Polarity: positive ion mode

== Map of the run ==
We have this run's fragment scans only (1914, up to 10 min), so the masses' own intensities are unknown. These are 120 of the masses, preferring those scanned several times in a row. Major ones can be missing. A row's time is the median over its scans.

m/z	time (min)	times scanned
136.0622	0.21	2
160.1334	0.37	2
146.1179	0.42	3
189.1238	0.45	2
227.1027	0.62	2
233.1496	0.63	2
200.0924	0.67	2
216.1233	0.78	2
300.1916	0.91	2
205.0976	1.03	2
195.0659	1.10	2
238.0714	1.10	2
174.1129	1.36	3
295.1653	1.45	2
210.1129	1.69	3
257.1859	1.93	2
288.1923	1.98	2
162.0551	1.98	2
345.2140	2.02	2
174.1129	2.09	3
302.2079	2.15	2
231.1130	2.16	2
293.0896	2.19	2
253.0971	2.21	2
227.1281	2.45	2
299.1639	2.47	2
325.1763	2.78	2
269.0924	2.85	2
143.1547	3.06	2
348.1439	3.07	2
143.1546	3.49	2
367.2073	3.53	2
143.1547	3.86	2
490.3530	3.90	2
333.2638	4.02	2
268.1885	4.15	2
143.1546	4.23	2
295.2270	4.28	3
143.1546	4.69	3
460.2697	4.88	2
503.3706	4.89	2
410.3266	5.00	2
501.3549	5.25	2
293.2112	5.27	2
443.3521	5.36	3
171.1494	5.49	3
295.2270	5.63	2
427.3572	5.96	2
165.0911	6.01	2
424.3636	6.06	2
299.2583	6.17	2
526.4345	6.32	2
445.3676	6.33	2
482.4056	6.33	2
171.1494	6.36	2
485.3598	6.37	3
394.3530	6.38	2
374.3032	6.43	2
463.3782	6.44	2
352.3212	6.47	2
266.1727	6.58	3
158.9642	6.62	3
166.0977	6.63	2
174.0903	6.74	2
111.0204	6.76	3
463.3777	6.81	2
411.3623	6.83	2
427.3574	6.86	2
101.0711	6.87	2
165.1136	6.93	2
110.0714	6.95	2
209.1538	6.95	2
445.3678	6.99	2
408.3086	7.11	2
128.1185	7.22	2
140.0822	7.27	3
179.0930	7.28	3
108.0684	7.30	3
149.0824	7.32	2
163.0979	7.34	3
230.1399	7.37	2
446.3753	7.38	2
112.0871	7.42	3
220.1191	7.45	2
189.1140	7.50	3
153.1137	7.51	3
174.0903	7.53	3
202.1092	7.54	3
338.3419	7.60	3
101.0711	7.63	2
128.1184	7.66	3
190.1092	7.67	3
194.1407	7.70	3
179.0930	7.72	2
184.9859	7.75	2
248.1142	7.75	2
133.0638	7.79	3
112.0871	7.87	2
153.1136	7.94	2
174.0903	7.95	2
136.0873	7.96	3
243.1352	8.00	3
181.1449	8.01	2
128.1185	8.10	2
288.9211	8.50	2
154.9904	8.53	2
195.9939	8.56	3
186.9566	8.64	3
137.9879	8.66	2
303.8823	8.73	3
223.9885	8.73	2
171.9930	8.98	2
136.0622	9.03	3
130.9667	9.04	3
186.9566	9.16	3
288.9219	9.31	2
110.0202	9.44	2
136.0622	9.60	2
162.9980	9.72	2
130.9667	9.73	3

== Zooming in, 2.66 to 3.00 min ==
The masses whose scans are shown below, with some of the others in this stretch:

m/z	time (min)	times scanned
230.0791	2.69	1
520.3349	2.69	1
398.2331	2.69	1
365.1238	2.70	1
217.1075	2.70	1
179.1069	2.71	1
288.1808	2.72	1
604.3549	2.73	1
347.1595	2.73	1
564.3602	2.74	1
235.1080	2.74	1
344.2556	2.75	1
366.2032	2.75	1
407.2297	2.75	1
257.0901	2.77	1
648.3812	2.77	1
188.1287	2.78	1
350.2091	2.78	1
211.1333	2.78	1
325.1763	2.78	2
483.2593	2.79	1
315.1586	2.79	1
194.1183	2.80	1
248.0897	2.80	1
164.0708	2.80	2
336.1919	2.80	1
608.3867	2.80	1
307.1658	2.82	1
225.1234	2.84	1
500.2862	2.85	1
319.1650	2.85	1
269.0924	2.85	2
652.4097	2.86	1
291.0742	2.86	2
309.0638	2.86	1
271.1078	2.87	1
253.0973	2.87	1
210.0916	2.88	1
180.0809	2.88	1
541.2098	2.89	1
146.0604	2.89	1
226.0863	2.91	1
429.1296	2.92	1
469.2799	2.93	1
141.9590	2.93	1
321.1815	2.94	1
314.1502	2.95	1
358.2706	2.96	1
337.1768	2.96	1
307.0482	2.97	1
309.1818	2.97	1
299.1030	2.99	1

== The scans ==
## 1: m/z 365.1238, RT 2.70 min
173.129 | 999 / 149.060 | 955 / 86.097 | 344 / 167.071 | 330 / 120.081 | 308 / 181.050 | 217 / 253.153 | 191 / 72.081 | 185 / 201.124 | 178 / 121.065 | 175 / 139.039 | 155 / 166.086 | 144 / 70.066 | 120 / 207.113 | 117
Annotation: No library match. Formula: undetermined. Fragments with one fitting formula: 173.129 C8H17N2O2+, 167.071 C9H11O3+, 139.039 C7H7O3+, 121.065 C8H9O+, 120.081 C8H10N+, 86.097 C5H12N+, 72.081 C4H10N+, 70.066 C4H8N+. Possible markers: 120.081 (phenylalanine immonium), 86.097 (leucine or isoleucine immonium).

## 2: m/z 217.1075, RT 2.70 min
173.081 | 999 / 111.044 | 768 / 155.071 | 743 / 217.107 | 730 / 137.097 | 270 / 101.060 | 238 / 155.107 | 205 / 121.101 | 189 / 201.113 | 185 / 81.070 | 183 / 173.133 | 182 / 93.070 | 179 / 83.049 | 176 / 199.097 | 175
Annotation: Best ion formula, uncertain: C10H17O5+. A better scan would help confirm this.
Assigned peaks:
- 81.070 = C6H9+ (C4H8O5 lost)
- 83.049 = C5H7O+ (C5H10O4 lost)
- 93.070 = C7H9+ (C3H8O5 lost)
- 101.060 = C5H9O2+ (C5H8O3 lost)
- 111.044 = C6H7O2+ (C4H10O3 lost)
- 121.101 = C9H13+ (CH4O5 lost)
- 137.097 = C9H13O+ (CH4O4 lost)
- 155.071 = C8H11O3+ (C2H6O2 lost)
- 155.107 = C9H15O2+ (CH2O3 lost)
- 173.081 = C8H13O4+ (C2H4O lost)
- 199.097 = C10H15O4+ (H2O lost)
- 217.107 = C10H17O5+ precursor

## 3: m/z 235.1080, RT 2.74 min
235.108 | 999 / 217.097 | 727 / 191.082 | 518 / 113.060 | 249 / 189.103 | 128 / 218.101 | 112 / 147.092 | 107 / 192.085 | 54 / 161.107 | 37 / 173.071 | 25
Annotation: [M+H]+ of C12H14N2O3; best candidate, uncertain: 4-(2-hydroxyethyl)-6,7-dimethyl-1H-quinoxaline-2,3-dione, Cc1cc2[nH]c(=O)c(=O)n(CCO)c2cc1C.
Assigned peaks:
- 113.060 = C6H9O2+ (C6H6N2O lost)
- 147.092 = C9H11N2+ (C3H4O3 lost)
- 161.107 = C10H13N2+ (C2H2O3 lost)
- 189.103 = C11H13N2O+ (CH2O2 lost)
- 191.082 = C10H11N2O2+ (C2H4O lost)
- 217.097 = C12H13N2O2+ (H2O lost)
- 235.108 = C12H15N2O3+ precursor
Structure candidates for C12H14N2O3 [M+H]+, most likely first:
- 4-(2-hydroxyethyl)-6,7-dimethyl-1H-quinoxaline-2,3-dione, Cc1cc2[nH]c(=O)c(=O)n(CCO)c2cc1C, p=0.55
- not listed, p=0.45

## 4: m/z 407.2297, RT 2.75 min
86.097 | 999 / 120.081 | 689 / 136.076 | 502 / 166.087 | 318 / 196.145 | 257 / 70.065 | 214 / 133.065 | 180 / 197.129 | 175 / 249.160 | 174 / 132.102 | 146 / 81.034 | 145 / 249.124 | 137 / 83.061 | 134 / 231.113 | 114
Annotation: [M+H]+ of C20H30N4O5; a weak lead is Gln-Leu-Phe, CC(C)CC(NC(=O)C(N)CCC(N)=O)C(=O)NC(Cc1ccccc1)C(=O)O or something close to it.
Assigned peaks:
- 70.065 = C4H8N+
- 81.034 = C5H5O+
- 83.061 = C4H7N2+
- 86.097 = C5H12N+
- 120.081 = C8H10N+
- 132.102 = C6H14NO2+
- 133.065 = C9H9O+
- 136.076 = C8H10NO+
- 166.087 = C9H12NO2+
- 196.145 = C10H18N3O+
- 197.129 = C10H17N2O2+
- 231.113 = C13H15N2O2+ (C7H16N2O3 lost)
- 249.124 = C13H17N2O3+ (C7H14N2O2 lost)
- 249.160 = C14H21N2O2+ (C6H10N2O3 lost)

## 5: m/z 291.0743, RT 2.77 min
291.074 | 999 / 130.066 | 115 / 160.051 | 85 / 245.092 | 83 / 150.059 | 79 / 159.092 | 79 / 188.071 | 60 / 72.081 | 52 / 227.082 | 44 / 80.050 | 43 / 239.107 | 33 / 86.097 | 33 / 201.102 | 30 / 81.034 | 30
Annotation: Composition C15H12N2NaO3+; not identified further. Another ion of the same compound would help confirm this.

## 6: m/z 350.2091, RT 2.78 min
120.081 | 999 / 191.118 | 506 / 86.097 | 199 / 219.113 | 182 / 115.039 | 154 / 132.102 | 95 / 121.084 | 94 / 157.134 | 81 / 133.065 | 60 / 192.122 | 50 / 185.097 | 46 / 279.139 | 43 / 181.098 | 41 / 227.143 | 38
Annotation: Likely formula C18H27N3O4 ([M+H]+, ion C18H28N3O4+).
Assigned peaks:
- 86.097 = C5H12N+
- 115.039 = C5H7O3+
- 120.081 = C8H10N+
- 132.102 = C6H14NO2+
- 133.065 = C9H9O+
- 157.134 = C8H17N2O+ (C10H11NO3 lost)
- 181.098 = C9H13N2O2+ (C9H15NO2 lost)
- 185.097 = C13H13O+ (C5H15N3O3 lost)
- 191.118 = C11H15N2O+ (C7H13NO3 lost)
- 219.113 = C12H15N2O2+ (C6H13NO2 lost)
Structure candidates for C18H27N3O4 [M+H]+, most likely first:
- Ala-Phe-Leu, CC(C)CC(NC(=O)C(Cc1ccccc1)NC(=O)C(C)N)C(=O)O, p=0.16
- Ala-Phe-Ile, CCC(C)C(NC(=O)C(Cc1ccccc1)NC(=O)C(C)N)C(=O)O, p=0.12
- not listed, p=0.72

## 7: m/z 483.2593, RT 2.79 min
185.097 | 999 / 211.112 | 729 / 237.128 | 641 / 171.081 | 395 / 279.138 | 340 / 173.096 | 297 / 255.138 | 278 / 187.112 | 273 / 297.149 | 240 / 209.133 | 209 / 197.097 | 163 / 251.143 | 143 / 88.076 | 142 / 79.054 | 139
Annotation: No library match. Formula: undetermined. Fragments with one fitting formula: 88.076 C4H10NO+, 79.054 C6H7+.

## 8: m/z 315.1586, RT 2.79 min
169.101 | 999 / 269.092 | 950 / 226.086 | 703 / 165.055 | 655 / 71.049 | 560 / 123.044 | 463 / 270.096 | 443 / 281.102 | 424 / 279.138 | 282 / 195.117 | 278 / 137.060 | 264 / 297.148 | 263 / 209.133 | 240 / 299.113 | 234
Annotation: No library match. Formula: undetermined. Neutral losses: H2O to 297.148, 2 H2O to 279.138, C6H10O4 to 169.101. Fragments with one fitting formula: 169.101 C13H13+, 137.060 C8H9O2+, 123.044 C7H7O2+, 71.049 C4H7O+.

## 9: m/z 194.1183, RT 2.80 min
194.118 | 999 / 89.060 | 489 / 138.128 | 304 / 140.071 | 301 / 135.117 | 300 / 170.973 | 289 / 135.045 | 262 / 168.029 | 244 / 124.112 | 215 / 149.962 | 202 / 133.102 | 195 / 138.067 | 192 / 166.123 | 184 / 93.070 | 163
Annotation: Composition C11H16NO2+; not identified further.
Assigned peaks:
- 93.070 = C7H9+ (C4H7NO2 lost)
- 124.112 = C8H14N+ (C3H2O2 lost)
- 133.102 = C10H13+ (CH3NO2 lost)
- 135.045 = C8H7O2+ (C3H9N lost)
- 135.117 = C10H15+ (CHNO2 lost)
- 138.128 = C9H16N+ (C2O2 lost)
- 140.071 = C7H10NO2+ (C4H6 lost)
- 166.123 = C10H16NO+ (CO lost)
- 194.118 = C11H16NO2+ precursor

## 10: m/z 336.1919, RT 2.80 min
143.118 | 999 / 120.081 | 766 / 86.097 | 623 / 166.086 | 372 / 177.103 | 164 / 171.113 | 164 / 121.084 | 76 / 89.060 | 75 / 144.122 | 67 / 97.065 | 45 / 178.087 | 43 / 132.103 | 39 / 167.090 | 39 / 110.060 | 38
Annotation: [M+H]+ of C17H25N3O4; a weak lead is Gly-Leu-Phe, CC(C)CC(NC(=O)CN)C(=O)NC(Cc1ccccc1)C(=O)O or something close to it.
Assigned peaks:
- 86.097 = C5H12N+
- 97.065 = C6H9O+
- 120.081 = C8H10N+
- 143.118 = C7H15N2O+ (C10H11NO3 lost)
- 166.086 = C9H12NO2+ (C8H14N2O2 lost)
- 171.113 = C8H15N2O2+ (C9H11NO2 lost)
- 177.103 = C10H13N2O+ (C7H13NO3 lost)
- 178.087 = C10H12NO2+ (C7H14N2O2 lost)
Structure candidates for C17H25N3O4 [M+H]+, most likely first:
- Gly-Leu-Phe, CC(C)CC(NC(=O)CN)C(=O)NC(Cc1ccccc1)C(=O)O, p=0.29
- Gly-Phe-Leu, CC(C)CC(NC(=O)C(Cc1ccccc1)NC(=O)CN)C(=O)O, p=0.05
- Gly-Phe-Ile, CCC(C)C(NC(=O)C(Cc1ccccc1)NC(=O)CN)C(=O)O, p=0.05
- Gly-Ile-Phe, CCC(C)C(NC(=O)CN)C(=O)NC(Cc1ccccc1)C(=O)O, p=0.05
- not listed, p=0.56

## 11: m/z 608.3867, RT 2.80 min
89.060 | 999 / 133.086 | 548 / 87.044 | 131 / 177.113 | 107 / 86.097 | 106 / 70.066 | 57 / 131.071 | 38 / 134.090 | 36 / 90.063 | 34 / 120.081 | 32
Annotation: Composition C26H58NO14+; not identified further. Likely class: Organooxygen compounds.
Assigned peaks:
- 87.044 = C4H7O2+
- 89.060 = C4H9O2+
- 133.086 = C6H13O3+
- 177.113 = C8H17O4+

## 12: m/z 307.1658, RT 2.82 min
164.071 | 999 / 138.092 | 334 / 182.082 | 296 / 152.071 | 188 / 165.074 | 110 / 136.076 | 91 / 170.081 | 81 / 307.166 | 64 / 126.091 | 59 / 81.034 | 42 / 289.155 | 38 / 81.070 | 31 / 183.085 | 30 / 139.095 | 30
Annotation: Composition C16H23N2O4+; not identified further.
Assigned peaks:
- 81.034 = C5H5O+
- 126.091 = C7H12NO+ (C9H11NO3 lost)
- 136.076 = C8H10NO+ (C8H13NO3 lost)
- 138.092 = C8H12NO+ (C8H11NO3 lost)
- 152.071 = C8H10NO2+ (C8H13NO2 lost)
- 164.071 = C9H10NO2+ (C7H13NO2 lost)
- 170.081 = C8H12NO3+ (C8H11NO lost)
- 182.082 = C9H12NO3+ (C7H11NO lost)
- 307.166 = C16H23N2O4+ precursor

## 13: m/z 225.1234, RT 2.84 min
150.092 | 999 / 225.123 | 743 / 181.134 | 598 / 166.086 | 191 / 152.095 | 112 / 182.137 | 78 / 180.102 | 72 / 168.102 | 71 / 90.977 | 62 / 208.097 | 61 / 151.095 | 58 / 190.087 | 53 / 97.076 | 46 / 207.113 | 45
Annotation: Likely formula C11H16N2O3 ([M+H]+, ion C11H17N2O3+).
Assigned peaks:
- 97.076 = C5H9N2+ (C6H8O3 lost)
- 150.092 = C9H12NO+ (C2H5NO2 lost)
- 166.086 = C9H12NO2+ (C2H5NO lost)
- 168.102 = C9H14NO2+ (C2H3NO lost)
- 180.102 = C10H14NO2+ (CH3NO lost)
- 181.134 = C10H17N2O+ (CO2 lost)
- 190.087 = C11H12NO2+ (H2O + NH3 lost)
- 207.113 = C11H15N2O2+ (H2O lost)
- 208.097 = C11H14NO3+ (NH3 lost)
- 225.123 = C11H17N2O3+ precursor

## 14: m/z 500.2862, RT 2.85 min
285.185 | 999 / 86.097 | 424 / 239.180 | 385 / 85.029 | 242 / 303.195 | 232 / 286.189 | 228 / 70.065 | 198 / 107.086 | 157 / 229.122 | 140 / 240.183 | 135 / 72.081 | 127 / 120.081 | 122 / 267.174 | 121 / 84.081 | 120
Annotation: Best ion formula, uncertain: C25H42NO9+.
Assigned peaks:
- 85.029 = C4H5O2+
- 107.086 = C8H11+
- 229.122 = C15H17O2+
- 239.180 = C18H23+
- 267.174 = C19H23O+
- 303.195 = C19H27O3+ (C6H15NO6 lost)

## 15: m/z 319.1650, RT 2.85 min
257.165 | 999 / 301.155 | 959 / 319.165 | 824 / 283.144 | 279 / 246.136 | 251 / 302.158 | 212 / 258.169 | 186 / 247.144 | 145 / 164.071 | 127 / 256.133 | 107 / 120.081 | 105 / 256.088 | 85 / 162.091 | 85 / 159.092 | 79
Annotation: Likely formula C17H22N2O4 ([M+H]+, ion C17H23N2O4+).
Assigned peaks:
- 120.081 = C8H10N+ (C9H13NO4 lost)
- 159.092 = C10H11N2+ (C7H12O4 lost)
- 162.091 = C10H12NO+ (C7H11NO3 lost)
- 164.071 = C9H10NO2+ (C8H13NO2 lost)
- 246.136 = C14H18N2O2+•
- 247.144 = C14H19N2O2+ (C3H4O2 lost)
- 256.133 = C16H18NO2+ (CH5NO2 lost)
- 257.165 = C16H21N2O+ (CH2O3 lost)
- 283.144 = C17H19N2O2+ (2 H2O lost)
- 301.155 = C17H21N2O3+ (H2O lost)
- 319.165 = C17H23N2O4+ precursor

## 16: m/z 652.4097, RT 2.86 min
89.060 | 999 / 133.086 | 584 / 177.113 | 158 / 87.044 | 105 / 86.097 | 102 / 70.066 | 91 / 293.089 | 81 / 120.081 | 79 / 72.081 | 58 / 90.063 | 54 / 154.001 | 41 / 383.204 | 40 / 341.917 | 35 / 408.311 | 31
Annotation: Likely HO-PEG14-OH, OCCOCCOCCOCCOCCOCCOCCOCCOCCOCCOCCOCCOCCOCCO (C28H58O15, [M+NH4]+).
Assigned peaks:
- 87.044 = C4H7O2+
- 89.060 = C4H9O2+ (piece *CCOCCO)
- 133.086 = C6H13O3+ (piece *CCOCCOCCO)
- 177.113 = C8H17O4+ (piece *CCOCCOCCOCCO)
Structure candidates for C28H58O15 [M+NH4]+, most likely first:
- HO-PEG14-OH, OCCOCCOCCOCCOCCOCCOCCOCCOCCOCCOCCOCCOCCOCCO, p=0.82
- not listed, p=0.18

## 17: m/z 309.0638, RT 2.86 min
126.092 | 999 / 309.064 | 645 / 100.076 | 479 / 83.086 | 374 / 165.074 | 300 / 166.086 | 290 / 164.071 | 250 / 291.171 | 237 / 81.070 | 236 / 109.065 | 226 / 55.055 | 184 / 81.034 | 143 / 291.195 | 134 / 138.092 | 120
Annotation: Best ion formula, uncertain: C15H14KN2O3+. Another ion of the same compound would help confirm this.

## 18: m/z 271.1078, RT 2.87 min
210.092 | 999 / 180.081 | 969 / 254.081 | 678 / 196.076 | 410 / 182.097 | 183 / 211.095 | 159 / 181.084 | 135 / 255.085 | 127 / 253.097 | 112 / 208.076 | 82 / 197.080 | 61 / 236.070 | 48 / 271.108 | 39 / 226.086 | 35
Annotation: 10,11-Dihydro-10,11-dihydroxycarbamazepine, C15H14N2O3, [M+H]+, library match (level 2). SMILES NC(=O)N1c2ccccc2C(O)C(O)c2ccccc21.
Assigned peaks:
- 180.081 = C13H10N+ (C2H5NO3 lost)
- 182.097 = C13H12N+ (C2H3NO3 lost)
- 208.076 = C14H10NO+ (CH5NO2 lost)
- 210.092 = C14H12NO+ (CH3NO2 lost)
- 236.070 = C15H10NO2+ (H2O + NH3 lost)
- 253.097 = C15H13N2O2+ (H2O lost)
- 254.081 = C15H12NO3+ (NH3 lost)
- 271.108 = C15H15N2O3+ precursor

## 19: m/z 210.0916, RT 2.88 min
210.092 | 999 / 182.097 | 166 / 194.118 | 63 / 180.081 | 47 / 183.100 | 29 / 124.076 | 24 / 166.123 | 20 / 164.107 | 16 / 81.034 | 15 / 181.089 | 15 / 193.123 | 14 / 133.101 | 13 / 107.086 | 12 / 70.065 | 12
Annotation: Best ion formula, uncertain: C14H12NO+. May be an in-source fragment.
Assigned peaks:
- 81.034 = C5H5O+ (C9H7N lost)
- 180.081 = C13H10N+ (CH2O lost)
- 182.097 = C13H12N+ (CO lost)
- 210.092 = C14H12NO+ precursor

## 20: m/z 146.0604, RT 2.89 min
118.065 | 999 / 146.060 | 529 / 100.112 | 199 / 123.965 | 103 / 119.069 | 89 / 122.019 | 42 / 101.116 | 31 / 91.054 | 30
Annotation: Composition C9H8NO+; not identified further.
Assigned peaks:
- 118.065 = C8H8N+ (CO lost)
- 146.060 = C9H8NO+ precursor

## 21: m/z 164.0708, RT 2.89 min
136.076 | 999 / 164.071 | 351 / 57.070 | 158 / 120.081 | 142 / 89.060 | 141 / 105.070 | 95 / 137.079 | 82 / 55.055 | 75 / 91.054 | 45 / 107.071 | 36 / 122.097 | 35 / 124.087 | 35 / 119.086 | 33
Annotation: Composition C9H10NO2+; not identified further.
Assigned peaks:
- 55.055 = C4H7+ (C5H3NO2 lost)
- 91.054 = C7H7+ (C2H3NO2 lost)
- 105.070 = C8H9+ (CHNO2 lost)
- 120.081 = C8H10N+ (CO2 lost)
- 136.076 = C8H10NO+ (CO lost)
- 164.071 = C9H10NO2+ precursor

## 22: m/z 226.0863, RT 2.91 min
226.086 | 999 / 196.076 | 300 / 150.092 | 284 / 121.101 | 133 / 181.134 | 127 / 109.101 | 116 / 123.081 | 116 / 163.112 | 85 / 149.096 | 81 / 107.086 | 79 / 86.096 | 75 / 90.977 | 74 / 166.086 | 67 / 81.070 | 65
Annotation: Best ion formula, uncertain: C14H12NO2+. This spectrum alone may not be enough to confirm it.

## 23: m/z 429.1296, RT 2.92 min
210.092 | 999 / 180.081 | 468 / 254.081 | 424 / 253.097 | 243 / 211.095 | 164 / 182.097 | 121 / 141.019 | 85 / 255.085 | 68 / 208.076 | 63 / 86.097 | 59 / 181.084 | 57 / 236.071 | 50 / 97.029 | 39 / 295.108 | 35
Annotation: Likely formula C21H20N2O8 ([M+H]+, ion C21H21N2O8+).
Assigned peaks:
- 86.097 = C5H12N+
- 141.019 = C6H5O4+
- 180.081 = C13H10N+
- 182.097 = C13H12N+
- 208.076 = C14H10NO+
- 210.092 = C14H12NO+
- 236.071 = C15H10NO2+ (C6H11NO6 lost)
- 253.097 = C15H13N2O2+ (C6H8O6 lost)
- 254.081 = C15H12NO3+ (C6H9NO5 lost)
Structure candidates for C21H20N2O8 [M+H]+, most likely first:
- O=C(O)C1OC(NC(=O)N2c3ccccc3C3OC3c3ccccc32)C(O)C(O)C1O, p=0.41
- O=C1Cc2ccccc2N(C(=O)NC2OC(C(=O)O)C(O)C(O)C2O)c2ccccc21, p=0.12
- NC(=O)N1c2ccccc2C=C(OC2OC(C(=O)O)C(O)C(O)C2O)c2ccccc21, p=0.09
- not listed, p=0.38

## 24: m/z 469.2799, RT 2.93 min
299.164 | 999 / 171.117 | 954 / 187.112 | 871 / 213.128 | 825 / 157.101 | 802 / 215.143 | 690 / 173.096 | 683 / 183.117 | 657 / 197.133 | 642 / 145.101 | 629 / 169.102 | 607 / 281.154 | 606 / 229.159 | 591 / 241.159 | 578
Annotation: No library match. Formula: undetermined. Fragments with one fitting formula: 171.117 C13H15+, 169.102 C13H13+, 157.101 C12H13+, 145.101 C11H13+.

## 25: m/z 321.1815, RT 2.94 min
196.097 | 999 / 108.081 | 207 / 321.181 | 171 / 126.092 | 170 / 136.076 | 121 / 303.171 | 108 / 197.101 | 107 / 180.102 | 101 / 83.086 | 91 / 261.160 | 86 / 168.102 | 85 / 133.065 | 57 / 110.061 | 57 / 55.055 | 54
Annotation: Best ion formula, uncertain: C17H25N2O4+.
Assigned peaks:
- 55.055 = C4H7+
- 83.086 = C6H11+
- 108.081 = C7H10N+
- 110.061 = C6H8NO+
- 126.092 = C7H12NO+ (C10H13NO3 lost)
- 133.065 = C9H9O+ (C8H16N2O3 lost)
- 136.076 = C8H10NO+ (C9H15NO3 lost)
- 168.102 = C9H14NO2+ (C8H11NO2 lost)
- 180.102 = C10H14NO2+ (C7H11NO2 lost)
- 196.097 = C10H14NO3+ (C7H11NO lost)
- 261.160 = C15H21N2O2+ (C2H4O2 lost)
- 303.171 = C17H23N2O3+ (H2O lost)
- 321.181 = C17H25N2O4+ precursor

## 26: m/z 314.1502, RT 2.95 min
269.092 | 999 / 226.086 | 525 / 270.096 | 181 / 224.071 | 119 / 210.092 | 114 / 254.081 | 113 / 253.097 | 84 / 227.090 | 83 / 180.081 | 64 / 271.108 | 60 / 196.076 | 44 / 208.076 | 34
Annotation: Formula C17H19N3O3 ([M+H]+), rings plus double bonds: 10. No structure assigned.
Assigned peaks:
- 180.081 = C13H10N+ (C4H10N2O3 lost)
- 196.076 = C13H10NO+ (C4H10N2O2 lost)
- 210.092 = C14H12NO+ (C3H8N2O2 lost)
- 224.071 = C14H10NO2+ (C3H10N2O lost)
- 226.086 = C14H12NO2+ (C3H8N2O lost)
- 253.097 = C15H13N2O2+ (C2H7NO lost)
- 254.081 = C15H12NO3+ (C2H8N2 lost)
- 269.092 = C15H13N2O3+ (C2H7N lost)
- 271.108 = C15H15N2O3+ (C2H5N lost)

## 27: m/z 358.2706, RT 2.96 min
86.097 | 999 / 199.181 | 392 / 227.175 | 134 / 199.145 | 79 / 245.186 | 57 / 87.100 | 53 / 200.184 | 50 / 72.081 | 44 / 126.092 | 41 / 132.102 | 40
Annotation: Likely formula C18H35N3O4 ([M+H]+, ion C18H36N3O4+).
Assigned peaks:
- 72.081 = C4H10N+
- 86.097 = C5H12N+
- 126.092 = C7H12NO+
- 132.102 = C6H14NO2+
- 199.145 = C10H19N2O2+ (C8H17NO2 lost)
- 199.181 = C11H23N2O+ (C7H13NO3 lost)
- 227.175 = C12H23N2O2+ (C6H13NO2 lost)
- 245.186 = C12H25N2O3+ (C6H11NO lost)
Structure candidates for C18H35N3O4 [M+H]+, most likely first:
- Leu-leu-leu, CC(C)CC(N)C(=O)NC(CC(C)C)C(=O)NC(CC(C)C)C(=O)O, p=0.15
- Ile-Ile-Ile, CCC(C)C(N)C(=O)NC(C(=O)NC(C(=O)O)C(C)CC)C(C)CC, p=0.04
- not listed, p=0.81

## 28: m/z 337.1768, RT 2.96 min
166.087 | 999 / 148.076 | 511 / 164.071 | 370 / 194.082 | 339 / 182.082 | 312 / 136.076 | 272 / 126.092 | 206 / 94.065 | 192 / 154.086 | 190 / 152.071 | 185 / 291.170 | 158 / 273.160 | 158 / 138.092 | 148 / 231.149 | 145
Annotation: Likely formula C17H24N2O5 ([M+H]+, ion C17H25N2O5+).
Assigned peaks:
- 94.065 = C6H8N+
- 126.092 = C7H12NO+
- 136.076 = C8H10NO+
- 138.092 = C8H12NO+ (C9H13NO4 lost)
- 148.076 = C9H10NO+ (C8H15NO4 lost)
- 152.071 = C8H10NO2+ (C9H15NO3 lost)
- 154.086 = C8H12NO2+ (C9H13NO3 lost)
- 164.071 = C9H10NO2+ (C8H15NO3 lost)
- 166.087 = C9H12NO2+ (C8H13NO3 lost)
- 182.082 = C9H12NO3+ (C8H13NO2 lost)
- 194.082 = C10H12NO3+ (C7H13NO2 lost)
- 231.149 = C14H19N2O+ (C3H6O4 lost)
- 273.160 = C16H21N2O2+ (CH2O2 + H2O lost)
- 291.170 = C16H23N2O3+ (CH2O2 lost)

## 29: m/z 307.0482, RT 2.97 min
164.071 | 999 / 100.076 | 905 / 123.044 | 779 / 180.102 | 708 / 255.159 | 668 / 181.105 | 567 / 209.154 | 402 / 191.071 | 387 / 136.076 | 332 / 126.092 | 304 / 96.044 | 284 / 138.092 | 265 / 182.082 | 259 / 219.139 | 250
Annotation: Best ion formula, uncertain: C15H12KN2O3+. Another ion of the same compound would help confirm this.

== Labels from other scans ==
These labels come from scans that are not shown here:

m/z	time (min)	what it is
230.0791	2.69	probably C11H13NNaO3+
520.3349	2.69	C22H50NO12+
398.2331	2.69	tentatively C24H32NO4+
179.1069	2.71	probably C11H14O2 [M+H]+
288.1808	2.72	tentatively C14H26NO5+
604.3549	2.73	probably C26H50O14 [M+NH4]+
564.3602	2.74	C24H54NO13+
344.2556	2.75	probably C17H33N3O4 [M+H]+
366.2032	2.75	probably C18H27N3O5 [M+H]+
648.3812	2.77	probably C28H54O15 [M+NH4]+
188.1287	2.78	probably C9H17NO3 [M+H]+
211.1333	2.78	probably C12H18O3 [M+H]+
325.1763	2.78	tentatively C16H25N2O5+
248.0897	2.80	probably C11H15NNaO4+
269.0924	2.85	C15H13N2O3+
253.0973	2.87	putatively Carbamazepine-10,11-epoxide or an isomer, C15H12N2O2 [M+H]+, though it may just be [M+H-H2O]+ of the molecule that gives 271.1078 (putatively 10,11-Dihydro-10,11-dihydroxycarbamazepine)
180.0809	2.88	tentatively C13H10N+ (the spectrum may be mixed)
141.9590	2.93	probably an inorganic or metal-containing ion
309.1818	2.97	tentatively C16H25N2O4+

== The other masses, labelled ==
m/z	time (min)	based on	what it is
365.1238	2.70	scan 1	no label
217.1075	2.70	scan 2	tentatively C10H17O5+
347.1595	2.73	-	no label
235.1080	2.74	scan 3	tentatively 4-(2-hydroxyethyl)-6,7-dimethyl-1H-quinoxaline-2,3-dione, C12H14N2O3 [M+H]+
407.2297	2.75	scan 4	tentatively Gln-Leu-Phe or an isomer, C20H30N4O5 [M+H]+
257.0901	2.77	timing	probably [M+Na]+ of the molecule that gives 235.1080 (C12H14N2O3)
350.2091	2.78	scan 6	probably C18H27N3O4 [M+H]+
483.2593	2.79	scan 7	no label
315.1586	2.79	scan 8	no label
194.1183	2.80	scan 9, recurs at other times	C11H16NO2+ (perhaps background, or a peak's tail)
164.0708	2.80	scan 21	C9H10NO2+
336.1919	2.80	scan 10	tentatively Gly-Leu-Phe or an isomer, C17H25N3O4 [M+H]+
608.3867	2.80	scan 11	C26H58NO14+
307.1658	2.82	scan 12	C16H23N2O4+
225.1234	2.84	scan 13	probably C11H16N2O3 [M+H]+
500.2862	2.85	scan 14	tentatively C25H42NO9+
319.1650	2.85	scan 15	probably C17H22N2O4 [M+H]+
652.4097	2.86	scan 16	likely HO-PEG14-OH, C28H58O15 [M+NH4]+, usually a lab contaminant
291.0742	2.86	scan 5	probably C15H12N2NaO3+
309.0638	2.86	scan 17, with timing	probably [M+K]+ of the molecule that gives 271.1078 (putatively 10,11-Dihydro-10,11-dihydroxycarbamazepine)
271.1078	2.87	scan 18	putatively 10,11-Dihydro-10,11-dihydroxycarbamazepine, C15H14N2O3 [M+H]+
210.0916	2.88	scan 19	tentatively C14H12NO+
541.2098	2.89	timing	probably [2M+H]+ of the molecule that gives 271.1078 (putatively 10,11-Dihydro-10,11-dihydroxycarbamazepine)
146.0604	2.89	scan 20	C9H8NO+
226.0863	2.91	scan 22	tentatively C14H12NO2+
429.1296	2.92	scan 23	probably C21H20N2O8 [M+H]+
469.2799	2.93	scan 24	no label
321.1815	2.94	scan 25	tentatively C17H25N2O4+
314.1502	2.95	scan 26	probably C17H19N3O3 [M+H]+
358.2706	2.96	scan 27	probably C18H35N3O4 [M+H]+
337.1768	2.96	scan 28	probably C17H24N2O5 [M+H]+
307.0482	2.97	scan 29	tentatively C15H12KN2O3+
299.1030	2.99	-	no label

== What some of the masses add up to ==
- At 2.74 min, 2 masses probably come from one molecule, tentatively 4-(2-hydroxyethyl)-6,7-dimethyl-1H-quinoxaline-2,3-dione (C12H14N2O3): 235.1080 [M+H]+ and 257.0901 [M+Na]+.
- At 2.87 min, 3 masses probably come from one molecule, putatively 10,11-Dihydro-10,11-dihydroxycarbamazepine (C15H14N2O3): 271.1078 [M+H]+, 309.0638 [M+K]+ and 541.2098 [2M+H]+.